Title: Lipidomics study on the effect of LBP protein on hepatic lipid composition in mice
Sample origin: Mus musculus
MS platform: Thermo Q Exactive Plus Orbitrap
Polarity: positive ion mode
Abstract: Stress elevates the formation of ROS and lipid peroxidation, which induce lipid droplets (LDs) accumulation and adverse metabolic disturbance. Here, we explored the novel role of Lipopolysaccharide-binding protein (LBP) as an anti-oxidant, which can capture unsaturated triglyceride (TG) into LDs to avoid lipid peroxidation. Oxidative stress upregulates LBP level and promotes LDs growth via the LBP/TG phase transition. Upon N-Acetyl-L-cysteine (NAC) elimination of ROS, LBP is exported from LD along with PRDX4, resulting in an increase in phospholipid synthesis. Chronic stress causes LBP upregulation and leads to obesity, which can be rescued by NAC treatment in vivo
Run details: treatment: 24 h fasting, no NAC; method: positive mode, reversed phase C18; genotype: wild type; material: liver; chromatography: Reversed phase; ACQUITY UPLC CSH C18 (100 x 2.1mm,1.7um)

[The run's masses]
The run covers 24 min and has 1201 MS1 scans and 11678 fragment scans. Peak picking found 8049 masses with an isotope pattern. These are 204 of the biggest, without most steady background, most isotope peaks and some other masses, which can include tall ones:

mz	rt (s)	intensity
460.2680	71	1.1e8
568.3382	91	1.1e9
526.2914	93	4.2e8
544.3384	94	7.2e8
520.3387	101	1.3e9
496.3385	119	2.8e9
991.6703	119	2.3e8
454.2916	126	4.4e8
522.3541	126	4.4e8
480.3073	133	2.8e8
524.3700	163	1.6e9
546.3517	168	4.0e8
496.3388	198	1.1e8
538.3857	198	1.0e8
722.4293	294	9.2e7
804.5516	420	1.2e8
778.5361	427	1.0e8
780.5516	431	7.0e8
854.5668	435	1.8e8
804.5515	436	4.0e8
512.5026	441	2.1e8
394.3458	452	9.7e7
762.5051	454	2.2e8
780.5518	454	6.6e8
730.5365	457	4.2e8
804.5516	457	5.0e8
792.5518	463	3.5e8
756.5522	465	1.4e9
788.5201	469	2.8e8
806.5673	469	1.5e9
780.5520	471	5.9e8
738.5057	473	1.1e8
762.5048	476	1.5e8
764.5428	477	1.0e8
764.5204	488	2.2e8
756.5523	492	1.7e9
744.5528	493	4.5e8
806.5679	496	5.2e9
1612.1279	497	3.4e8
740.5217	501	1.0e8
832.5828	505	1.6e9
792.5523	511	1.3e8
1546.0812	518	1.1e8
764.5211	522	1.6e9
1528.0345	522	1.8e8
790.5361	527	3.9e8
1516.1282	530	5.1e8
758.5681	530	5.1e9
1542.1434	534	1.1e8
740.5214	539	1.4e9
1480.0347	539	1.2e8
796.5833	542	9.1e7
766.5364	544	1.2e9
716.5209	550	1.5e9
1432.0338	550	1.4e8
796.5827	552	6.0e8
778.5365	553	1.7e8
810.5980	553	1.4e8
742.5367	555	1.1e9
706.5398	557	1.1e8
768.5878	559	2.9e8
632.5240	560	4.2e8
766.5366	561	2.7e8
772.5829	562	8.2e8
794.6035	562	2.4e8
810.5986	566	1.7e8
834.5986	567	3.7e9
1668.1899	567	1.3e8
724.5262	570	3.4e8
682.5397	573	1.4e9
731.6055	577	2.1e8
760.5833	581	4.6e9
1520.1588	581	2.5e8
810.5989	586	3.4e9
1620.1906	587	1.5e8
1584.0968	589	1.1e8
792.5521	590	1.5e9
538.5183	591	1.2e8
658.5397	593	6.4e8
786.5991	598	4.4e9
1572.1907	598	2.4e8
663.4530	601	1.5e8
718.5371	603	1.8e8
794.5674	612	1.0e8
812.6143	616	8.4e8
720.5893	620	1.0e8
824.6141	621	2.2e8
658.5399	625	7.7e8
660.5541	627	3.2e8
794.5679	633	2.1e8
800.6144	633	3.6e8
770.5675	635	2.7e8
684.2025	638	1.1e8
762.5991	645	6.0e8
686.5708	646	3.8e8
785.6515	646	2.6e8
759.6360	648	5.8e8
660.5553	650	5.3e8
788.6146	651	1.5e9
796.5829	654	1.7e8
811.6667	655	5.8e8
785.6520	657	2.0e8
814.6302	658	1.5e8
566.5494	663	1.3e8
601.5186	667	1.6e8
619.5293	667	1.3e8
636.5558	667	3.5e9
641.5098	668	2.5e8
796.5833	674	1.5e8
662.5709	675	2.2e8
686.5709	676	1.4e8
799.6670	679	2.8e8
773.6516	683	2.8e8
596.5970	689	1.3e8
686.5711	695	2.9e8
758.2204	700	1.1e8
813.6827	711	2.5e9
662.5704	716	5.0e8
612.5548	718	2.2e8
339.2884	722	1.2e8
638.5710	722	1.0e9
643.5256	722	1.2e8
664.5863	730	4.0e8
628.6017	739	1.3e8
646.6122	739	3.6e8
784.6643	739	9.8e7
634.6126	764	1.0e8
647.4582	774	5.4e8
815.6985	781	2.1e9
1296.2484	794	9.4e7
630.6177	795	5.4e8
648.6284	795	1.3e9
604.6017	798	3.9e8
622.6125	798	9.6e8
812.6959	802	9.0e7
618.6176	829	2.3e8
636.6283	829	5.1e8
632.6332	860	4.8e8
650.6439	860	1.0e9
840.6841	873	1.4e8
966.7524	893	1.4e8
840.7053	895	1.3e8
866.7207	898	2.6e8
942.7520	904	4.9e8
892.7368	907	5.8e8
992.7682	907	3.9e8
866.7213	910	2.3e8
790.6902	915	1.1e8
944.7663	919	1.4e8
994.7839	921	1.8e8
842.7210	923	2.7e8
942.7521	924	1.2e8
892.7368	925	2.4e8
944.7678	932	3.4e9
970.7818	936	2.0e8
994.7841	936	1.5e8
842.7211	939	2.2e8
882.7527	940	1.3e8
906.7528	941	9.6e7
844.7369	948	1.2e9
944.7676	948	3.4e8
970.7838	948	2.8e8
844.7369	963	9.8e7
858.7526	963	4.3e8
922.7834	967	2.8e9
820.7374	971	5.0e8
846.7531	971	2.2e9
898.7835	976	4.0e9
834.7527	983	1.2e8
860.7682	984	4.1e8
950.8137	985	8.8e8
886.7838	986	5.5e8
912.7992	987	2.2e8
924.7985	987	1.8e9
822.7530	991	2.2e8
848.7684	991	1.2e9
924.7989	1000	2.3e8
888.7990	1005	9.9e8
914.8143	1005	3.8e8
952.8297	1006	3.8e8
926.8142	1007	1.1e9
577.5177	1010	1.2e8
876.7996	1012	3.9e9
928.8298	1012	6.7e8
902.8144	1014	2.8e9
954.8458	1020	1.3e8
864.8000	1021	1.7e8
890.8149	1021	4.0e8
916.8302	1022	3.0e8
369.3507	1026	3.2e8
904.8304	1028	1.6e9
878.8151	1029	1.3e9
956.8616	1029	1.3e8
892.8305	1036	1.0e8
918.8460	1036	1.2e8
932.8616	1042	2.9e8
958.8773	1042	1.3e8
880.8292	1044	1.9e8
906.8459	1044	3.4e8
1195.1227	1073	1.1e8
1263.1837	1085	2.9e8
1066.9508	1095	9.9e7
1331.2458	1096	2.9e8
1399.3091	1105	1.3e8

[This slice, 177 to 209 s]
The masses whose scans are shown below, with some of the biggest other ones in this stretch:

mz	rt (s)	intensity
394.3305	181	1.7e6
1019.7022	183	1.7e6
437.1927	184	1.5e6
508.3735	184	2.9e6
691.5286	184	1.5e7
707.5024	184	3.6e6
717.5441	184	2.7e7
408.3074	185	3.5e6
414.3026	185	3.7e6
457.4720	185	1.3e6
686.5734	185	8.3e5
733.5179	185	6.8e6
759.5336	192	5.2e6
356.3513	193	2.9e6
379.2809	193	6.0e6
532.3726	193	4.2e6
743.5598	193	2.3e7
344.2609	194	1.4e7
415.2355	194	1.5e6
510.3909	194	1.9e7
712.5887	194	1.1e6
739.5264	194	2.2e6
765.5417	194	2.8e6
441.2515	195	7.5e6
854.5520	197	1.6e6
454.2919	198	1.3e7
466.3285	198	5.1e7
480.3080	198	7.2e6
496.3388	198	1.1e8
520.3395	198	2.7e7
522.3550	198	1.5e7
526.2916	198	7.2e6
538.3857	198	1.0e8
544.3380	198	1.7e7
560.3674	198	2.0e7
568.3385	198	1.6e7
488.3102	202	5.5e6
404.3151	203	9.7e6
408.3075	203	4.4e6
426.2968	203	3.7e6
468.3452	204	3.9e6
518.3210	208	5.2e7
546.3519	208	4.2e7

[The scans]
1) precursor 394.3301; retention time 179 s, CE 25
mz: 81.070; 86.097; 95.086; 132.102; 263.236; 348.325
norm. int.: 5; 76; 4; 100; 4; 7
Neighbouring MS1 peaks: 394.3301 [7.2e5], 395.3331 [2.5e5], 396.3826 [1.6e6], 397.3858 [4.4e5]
Tentatively the lipid FA 18:2 amide of leucine (C24H43NO3, [M+H]+). Estimated probability 0.65.
Assigned peaks: m/z 81.070 C6H9+; m/z 86.097 C5H12N+; m/z 95.086 C7H11+; m/z 132.102 C6H14NO2+; m/z 348.325 C23H42NO+ loss of CH2O2

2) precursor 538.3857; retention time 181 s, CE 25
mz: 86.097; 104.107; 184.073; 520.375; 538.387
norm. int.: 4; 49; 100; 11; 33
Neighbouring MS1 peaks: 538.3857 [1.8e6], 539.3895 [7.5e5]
Fragments are those of a lysophosphatidylcholine. Mass fits LPC 19:0, C27H56NO7P, as [M+H]+. Branching and the place of the chain on the backbone are not determined.
Assigned peaks: m/z 86.097 C5H12N+; m/z 104.107 C5H14NO+; m/z 184.073 C5H15NO4P+; m/z 520.375 C27H55NO6P+ loss of H2O; m/z 538.387 C27H57NO7P+ (precursor)

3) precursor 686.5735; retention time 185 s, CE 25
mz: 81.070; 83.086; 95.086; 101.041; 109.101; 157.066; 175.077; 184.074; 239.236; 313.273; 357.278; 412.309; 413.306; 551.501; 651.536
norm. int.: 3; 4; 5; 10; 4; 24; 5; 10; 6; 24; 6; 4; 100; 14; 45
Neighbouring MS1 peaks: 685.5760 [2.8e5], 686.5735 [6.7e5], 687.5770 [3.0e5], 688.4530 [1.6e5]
Level 3: DG 16:0_24:6 | C43H72O5 | [M+NH4]+. Double-bond positions are not determined.
Assigned peaks: m/z 95.086 C7H11+; m/z 239.236 C16H31O+; m/z 357.278 C24H37O2+; m/z 413.306 C27H41O3+; m/z 651.536 C43H71O4+ loss of H2O + NH3

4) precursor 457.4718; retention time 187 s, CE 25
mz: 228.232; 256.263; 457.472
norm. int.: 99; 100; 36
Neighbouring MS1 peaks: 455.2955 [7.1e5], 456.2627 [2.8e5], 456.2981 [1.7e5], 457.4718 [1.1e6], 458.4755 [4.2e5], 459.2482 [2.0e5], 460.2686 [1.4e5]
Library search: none. Tentative formulas, best first: C28H61N2O2+ 0.42.

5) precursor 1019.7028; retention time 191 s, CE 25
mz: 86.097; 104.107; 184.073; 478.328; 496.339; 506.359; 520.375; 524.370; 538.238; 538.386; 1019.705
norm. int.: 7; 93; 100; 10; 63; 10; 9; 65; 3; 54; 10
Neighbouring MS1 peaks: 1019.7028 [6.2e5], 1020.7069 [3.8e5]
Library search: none. No confident formula. Small ions: 104.107 C5H14NO+, 86.097 C5H12N+. Commonly read as 104.107 (choline), though other structures fit.

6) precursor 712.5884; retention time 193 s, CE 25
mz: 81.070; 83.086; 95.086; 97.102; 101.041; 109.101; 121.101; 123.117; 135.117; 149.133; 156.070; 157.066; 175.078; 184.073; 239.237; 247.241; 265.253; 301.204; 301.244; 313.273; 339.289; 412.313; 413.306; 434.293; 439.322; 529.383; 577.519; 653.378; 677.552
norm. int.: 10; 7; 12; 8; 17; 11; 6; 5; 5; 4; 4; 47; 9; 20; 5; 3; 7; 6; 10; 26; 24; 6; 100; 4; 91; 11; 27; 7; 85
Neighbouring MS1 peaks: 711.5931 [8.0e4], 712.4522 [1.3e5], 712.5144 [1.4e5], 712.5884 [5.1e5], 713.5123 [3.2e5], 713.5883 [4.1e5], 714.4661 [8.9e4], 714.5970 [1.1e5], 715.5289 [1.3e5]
[M+NH4]+ of DG 18:1_24:6, C45H74O5 (rule-based lipid annotation).
Assigned peaks: m/z 81.070 C6H9+; m/z 83.086 C6H11+; m/z 95.086 C7H11+; m/z 97.102 C7H13+; m/z 109.101 C8H13+; m/z 121.101 C9H13+; m/z 123.117 C9H15+; m/z 135.117 C10H15+; m/z 149.133 C11H17+; m/z 239.237 C16H31O+; m/z 265.253 C18H33O+; m/z 339.289 C21H39O3+; m/z 413.306 C27H41O3+; m/z 439.322 C29H43O3+; m/z 577.519 C37H69O4+; m/z 677.552 C45H73O4+ loss of H2O + NH3

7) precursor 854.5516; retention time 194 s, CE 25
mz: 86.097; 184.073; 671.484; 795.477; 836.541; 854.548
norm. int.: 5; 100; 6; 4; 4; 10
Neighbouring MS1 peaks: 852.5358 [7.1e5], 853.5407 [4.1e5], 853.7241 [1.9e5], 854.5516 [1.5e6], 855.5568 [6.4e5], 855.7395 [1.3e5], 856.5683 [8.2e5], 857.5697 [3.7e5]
Tentative composition C46H81NO11P+. Estimated probability 0.72.
Assigned peaks: m/z 86.097 C5H12N+; m/z 184.073 C5H15NO4P+; m/z 854.548 C46H81NO11P+ (precursor)

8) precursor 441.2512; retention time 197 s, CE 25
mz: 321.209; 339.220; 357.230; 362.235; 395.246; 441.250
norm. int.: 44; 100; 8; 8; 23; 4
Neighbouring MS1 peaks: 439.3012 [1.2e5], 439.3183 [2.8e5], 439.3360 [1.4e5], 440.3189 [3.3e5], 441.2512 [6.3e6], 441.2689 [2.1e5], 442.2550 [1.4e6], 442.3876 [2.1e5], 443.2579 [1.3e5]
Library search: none. Tentative formulas, best first: C22H38N2O5P+ 0.15. Neutral losses: CH2O2 to 395.246.

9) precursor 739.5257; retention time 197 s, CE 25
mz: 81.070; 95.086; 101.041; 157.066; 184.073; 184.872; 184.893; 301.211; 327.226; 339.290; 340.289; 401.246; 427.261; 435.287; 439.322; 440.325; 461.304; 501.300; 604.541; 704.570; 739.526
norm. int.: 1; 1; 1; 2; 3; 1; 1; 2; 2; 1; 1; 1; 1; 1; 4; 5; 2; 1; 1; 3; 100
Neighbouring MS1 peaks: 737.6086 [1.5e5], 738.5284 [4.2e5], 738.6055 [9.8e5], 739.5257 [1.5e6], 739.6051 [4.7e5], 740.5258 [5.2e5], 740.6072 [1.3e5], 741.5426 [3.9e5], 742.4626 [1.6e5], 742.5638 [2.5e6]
Comes out with scan 6, and together they fit one molecule, C45H74O5, as [M+NH4]+ there and [M+2Na-H]+ here. Without that clue: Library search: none. No confident formula. Small ions: 95.086 C7H11+, 81.070 C6H9+.

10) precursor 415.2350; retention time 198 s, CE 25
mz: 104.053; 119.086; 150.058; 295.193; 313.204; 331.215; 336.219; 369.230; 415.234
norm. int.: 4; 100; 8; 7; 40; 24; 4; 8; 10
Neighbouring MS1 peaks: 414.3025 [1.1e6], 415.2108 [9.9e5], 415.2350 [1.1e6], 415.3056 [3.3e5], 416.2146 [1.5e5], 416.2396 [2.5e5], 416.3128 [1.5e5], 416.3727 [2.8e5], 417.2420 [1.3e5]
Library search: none. Tentative formulas, best first: C25H32N2NaO2+ 0.13. Small ions: 119.086 C9H11+. The spectrum may be mixed.

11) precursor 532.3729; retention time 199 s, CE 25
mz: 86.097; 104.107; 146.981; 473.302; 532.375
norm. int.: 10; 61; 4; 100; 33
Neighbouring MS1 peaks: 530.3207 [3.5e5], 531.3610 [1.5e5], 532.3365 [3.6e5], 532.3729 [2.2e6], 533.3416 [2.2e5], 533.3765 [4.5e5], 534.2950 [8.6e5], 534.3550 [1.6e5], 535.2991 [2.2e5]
Likely the lipid PC O-18:0 (C26H56NO6P, [M+Na]+). Estimated probability 0.74.
Assigned peaks: m/z 86.097 C5H12N+; m/z 104.107 C5H14NO+; m/z 146.981 C2H5NaO4P+; m/z 473.302 C23H47NaO6P+ loss of C3H9N; m/z 532.375 C26H56NNaO6P+ (precursor)

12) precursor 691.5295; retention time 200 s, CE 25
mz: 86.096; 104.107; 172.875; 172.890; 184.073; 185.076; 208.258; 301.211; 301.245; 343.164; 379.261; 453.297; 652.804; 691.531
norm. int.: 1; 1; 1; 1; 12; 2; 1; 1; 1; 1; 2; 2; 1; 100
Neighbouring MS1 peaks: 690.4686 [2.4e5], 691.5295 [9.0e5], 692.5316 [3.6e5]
This mass peaks at the same time as that of scan 3, and the two masses fit one molecule, C43H72O5, as [M+NH4]+ there and [M+Na]+ here. Without that clue: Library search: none. No confident formula. Small ions: 104.107 C5H14NO+, 86.096 C5H12N+.

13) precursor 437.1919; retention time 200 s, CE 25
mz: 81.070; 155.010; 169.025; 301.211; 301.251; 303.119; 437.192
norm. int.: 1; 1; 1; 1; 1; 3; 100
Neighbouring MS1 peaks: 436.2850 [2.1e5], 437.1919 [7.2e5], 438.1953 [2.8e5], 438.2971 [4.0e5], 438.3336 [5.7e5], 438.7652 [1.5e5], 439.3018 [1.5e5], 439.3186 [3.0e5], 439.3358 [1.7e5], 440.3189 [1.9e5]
Composition C24H30NaO6+; not identified further. A better scan would help confirm this.

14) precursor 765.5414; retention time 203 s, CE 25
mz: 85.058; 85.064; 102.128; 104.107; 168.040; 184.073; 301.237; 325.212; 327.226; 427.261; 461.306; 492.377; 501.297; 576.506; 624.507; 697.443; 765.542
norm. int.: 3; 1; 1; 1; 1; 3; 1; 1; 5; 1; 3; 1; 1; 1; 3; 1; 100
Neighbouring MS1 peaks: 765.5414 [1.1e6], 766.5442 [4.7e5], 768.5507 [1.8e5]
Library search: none. No confident formula. Small ions: 168.040 C6H6N3O3+, 104.107 C5H14NO+, 102.128 C6H16N+.

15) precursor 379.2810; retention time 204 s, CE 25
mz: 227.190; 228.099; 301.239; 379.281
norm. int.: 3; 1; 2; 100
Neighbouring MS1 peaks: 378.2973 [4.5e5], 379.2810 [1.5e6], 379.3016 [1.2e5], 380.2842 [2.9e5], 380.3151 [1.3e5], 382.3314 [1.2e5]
Tentative composition C21H40NaO4+. A better scan would help confirm this.

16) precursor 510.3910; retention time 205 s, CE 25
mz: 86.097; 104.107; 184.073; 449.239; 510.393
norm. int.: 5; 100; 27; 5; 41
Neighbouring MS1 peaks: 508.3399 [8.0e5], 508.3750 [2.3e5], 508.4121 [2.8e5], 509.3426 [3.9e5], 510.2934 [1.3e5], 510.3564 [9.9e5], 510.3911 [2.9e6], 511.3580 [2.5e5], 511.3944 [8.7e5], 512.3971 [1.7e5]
Elutes with scan 11, and together they fit one molecule, C26H56NO6P, as [M+Na]+ there and [M+H]+ here. Likely the lipid LPC O-18:0 (C26H56NO6P, [M+H]+). Estimated probability 0.76.
Assigned peaks: m/z 86.097 C5H12N+; m/z 104.107 C5H14NO+; m/z 184.073 C5H15NO4P+; m/z 510.393 C26H57NO6P+ (precursor)

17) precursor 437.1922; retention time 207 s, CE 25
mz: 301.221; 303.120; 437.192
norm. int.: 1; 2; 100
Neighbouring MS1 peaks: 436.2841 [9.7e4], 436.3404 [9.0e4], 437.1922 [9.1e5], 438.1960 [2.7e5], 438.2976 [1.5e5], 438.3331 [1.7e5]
Composition C24H30NaO6+; not identified further. A better scan would help confirm this. Estimated probability 0.94.
Ranked candidates for C24H30O6 [M+Na]+: CCc1ccc(C2OC3COC(c4ccc(CC)cc4)OC3C(C(O)CO)O2)cc1: 0.09; Dimethyldibenzylidene sorbitol, Cc1ccc(C2OC3COC(c4ccc(C)c(C)c4)OC3C(C(O)CO)O2)cc1C: 0.06; other: 0.85
Assigned peaks: m/z 303.120 C15H20NaO5+; m/z 437.192 C24H30NaO6+ (precursor)

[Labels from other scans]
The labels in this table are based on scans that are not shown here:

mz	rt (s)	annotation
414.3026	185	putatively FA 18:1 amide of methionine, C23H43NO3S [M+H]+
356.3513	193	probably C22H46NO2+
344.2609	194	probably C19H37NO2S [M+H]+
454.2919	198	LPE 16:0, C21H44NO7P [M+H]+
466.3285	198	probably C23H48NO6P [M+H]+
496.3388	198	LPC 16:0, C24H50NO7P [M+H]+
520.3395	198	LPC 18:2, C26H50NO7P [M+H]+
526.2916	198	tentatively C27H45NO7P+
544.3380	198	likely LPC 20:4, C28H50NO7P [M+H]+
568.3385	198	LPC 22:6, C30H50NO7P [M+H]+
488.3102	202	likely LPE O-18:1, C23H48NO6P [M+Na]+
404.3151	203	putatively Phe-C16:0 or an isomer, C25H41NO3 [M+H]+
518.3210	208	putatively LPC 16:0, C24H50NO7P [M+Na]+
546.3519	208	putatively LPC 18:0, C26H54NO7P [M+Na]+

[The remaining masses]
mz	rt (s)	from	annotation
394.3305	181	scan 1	tentatively FA 18:2 amide of leucine, C24H43NO3 [M+H]+
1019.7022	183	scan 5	unassigned
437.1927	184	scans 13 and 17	probably C24H30NaO6+
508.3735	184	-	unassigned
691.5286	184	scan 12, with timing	probably [M+Na]+ of the molecule that gives 686.5734 (DG 16:0_24:6)
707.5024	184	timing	probably [M+K]+ of the molecule that gives 686.5734 (DG 16:0_24:6)
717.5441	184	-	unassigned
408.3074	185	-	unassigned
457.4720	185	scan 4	unassigned
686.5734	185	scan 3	DG 16:0_24:6, C43H72O5 [M+NH4]+
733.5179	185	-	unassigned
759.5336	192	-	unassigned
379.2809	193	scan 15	tentatively C21H40NaO4+
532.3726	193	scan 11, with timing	probably [M+Na]+ of the molecule that gives 510.3909 (likely LPC O-18:0)
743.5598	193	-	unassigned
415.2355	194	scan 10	unassigned
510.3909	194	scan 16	likely LPC O-18:0, C26H56NO6P [M+H]+
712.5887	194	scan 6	DG 18:1_24:6, C45H74O5 [M+NH4]+
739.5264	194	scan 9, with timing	probably [M+2Na-H]+ of the molecule that gives 712.5887 (DG 18:1_24:6)
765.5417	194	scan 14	unassigned
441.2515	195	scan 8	unassigned
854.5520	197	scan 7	tentatively C46H81NO11P+
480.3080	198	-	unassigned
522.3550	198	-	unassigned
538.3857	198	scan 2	LPC 19:0, C27H56NO7P [M+H]+
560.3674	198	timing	probably [M+Na]+ of the molecule that gives 538.3857 (LPC 19:0)
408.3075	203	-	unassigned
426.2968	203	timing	probably [M+Na]+ of the molecule that gives 404.3151 (putatively Phe-C16:0 or an isomer)
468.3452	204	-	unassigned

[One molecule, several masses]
- At 185 s, 3 masses probably come from one molecule, DG 16:0_24:6 (C43H72O5): 686.5734 [M+NH4]+, 691.5286 [M+Na]+ and 707.5024 [M+K]+.
- At 194 s, 2 masses probably come from one molecule, likely LPC O-18:0 (C26H56NO6P): 510.3909 [M+H]+ and 532.3726 [M+Na]+.
- At 194 s, 2 masses probably come from one molecule, DG 18:1_24:6 (C45H74O5): 712.5887 [M+NH4]+ and 739.5264 [M+2Na-H]+.
- At 198 s, 2 masses probably come from one molecule, LPC 19:0 (C27H56NO7P): 538.3857 [M+H]+ and 560.3674 [M+Na]+.
- At 203 s, 2 masses probably come from one molecule, putatively Phe-C16:0 or an isomer (C25H41NO3): 404.3151 [M+H]+ and 426.2968 [M+Na]+.